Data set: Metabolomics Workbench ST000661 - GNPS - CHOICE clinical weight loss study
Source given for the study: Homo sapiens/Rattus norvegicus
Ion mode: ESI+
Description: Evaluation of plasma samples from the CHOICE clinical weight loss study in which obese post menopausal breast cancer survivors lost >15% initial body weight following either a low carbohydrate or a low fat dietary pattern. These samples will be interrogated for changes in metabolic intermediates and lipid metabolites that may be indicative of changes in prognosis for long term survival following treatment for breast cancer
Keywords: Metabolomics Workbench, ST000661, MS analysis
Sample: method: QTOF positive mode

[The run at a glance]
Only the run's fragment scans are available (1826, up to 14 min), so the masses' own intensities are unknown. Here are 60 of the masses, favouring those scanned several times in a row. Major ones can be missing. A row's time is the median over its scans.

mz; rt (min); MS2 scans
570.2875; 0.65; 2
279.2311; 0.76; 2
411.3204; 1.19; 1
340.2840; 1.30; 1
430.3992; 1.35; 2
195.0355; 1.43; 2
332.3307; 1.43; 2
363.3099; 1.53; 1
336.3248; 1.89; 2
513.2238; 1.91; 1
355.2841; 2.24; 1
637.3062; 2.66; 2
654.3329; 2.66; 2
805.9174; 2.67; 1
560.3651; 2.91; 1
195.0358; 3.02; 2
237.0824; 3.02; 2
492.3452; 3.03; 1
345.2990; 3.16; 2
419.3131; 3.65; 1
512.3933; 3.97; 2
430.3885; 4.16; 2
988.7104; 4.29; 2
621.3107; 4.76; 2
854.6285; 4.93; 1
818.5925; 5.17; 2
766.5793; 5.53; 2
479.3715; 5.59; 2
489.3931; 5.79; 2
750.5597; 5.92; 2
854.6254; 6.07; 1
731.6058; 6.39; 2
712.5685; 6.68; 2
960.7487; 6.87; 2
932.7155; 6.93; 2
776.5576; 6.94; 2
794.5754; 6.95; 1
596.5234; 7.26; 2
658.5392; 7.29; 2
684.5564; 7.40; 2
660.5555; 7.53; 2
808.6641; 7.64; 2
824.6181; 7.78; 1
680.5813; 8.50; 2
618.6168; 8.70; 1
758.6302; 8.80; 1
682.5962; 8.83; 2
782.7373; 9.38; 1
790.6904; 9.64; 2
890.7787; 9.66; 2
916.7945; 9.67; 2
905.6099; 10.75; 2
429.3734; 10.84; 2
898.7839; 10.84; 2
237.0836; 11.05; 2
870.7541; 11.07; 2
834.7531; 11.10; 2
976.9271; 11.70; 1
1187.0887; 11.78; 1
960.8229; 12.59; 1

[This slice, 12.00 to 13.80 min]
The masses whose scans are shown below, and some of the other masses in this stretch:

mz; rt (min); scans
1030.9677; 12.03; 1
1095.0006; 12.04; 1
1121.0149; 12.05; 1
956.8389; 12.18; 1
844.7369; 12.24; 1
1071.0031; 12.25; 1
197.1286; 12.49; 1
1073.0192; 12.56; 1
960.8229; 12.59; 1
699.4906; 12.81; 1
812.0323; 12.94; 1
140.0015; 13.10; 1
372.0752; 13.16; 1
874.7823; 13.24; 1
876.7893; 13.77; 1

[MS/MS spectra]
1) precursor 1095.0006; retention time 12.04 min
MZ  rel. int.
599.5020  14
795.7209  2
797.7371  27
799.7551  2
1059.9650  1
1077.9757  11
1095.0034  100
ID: Best ion formula, uncertain: C71H132NO6+.
Annotated peaks: 795.7209 C53H95O4+ | 797.7371 C53H97O4+ | 799.7551 C53H99O4+ | 1077.9757 C71H129O6+ (NH3 lost) | 1095.0034 C71H132NO6+ (precursor)

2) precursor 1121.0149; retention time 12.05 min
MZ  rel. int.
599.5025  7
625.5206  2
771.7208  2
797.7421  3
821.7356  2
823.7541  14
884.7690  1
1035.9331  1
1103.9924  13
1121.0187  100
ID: Likely formula C73H130O6 ([M+NH4]+, ion C73H134NO6+). (p = 0.88).
Annotated peaks: 625.5206 C41H69O4+ | 771.7208 C51H95O4+ | 797.7421 C53H97O4+ | 821.7356 C55H97O4+ | 823.7541 C55H99O4+ | 884.7690 C56H102NO6+ | 1035.9331 C68H123O6+ (C5H11N lost) | 1103.9924 C73H131O6+ (NH3 lost) | 1121.0187 C73H134NO6+ (precursor)

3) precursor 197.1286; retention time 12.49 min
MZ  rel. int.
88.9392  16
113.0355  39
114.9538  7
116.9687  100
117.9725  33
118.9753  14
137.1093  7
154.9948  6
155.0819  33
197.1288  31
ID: Best ion formula, uncertain: C10H17N2O2+. This spectrum alone may not be enough to confirm it.

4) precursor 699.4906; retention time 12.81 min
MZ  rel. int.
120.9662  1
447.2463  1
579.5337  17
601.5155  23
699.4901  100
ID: Likely formula C37H73O8P ([M+Na]+, ion C37H73NaO8P+). This scan alone may not settle the call. (p = 0.86).
Annotated peaks: 579.5337 C35H72NaO4+ | 601.5155 C37H70NaO4+ (H3PO4 lost) | 699.4901 C37H73NaO8P+ (precursor)

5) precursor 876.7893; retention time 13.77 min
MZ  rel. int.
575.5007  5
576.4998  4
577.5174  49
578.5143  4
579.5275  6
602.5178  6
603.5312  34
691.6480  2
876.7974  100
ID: Best ion formula, uncertain: C55H104NO6+.

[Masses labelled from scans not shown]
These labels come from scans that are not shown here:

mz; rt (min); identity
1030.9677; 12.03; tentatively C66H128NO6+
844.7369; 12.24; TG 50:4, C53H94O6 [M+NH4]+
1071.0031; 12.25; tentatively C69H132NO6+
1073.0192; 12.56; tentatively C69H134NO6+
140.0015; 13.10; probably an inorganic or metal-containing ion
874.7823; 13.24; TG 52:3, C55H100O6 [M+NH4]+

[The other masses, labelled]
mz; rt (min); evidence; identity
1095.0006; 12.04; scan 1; tentatively C71H132NO6+
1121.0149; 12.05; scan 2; probably C73H130O6 [M+NH4]+
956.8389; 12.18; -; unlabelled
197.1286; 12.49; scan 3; tentatively C10H17N2O2+
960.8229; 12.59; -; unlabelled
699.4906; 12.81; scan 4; probably C37H73O8P [M+Na]+
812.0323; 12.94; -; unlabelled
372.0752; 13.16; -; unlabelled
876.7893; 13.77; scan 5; perhaps an isotope peak of C55H104NO6+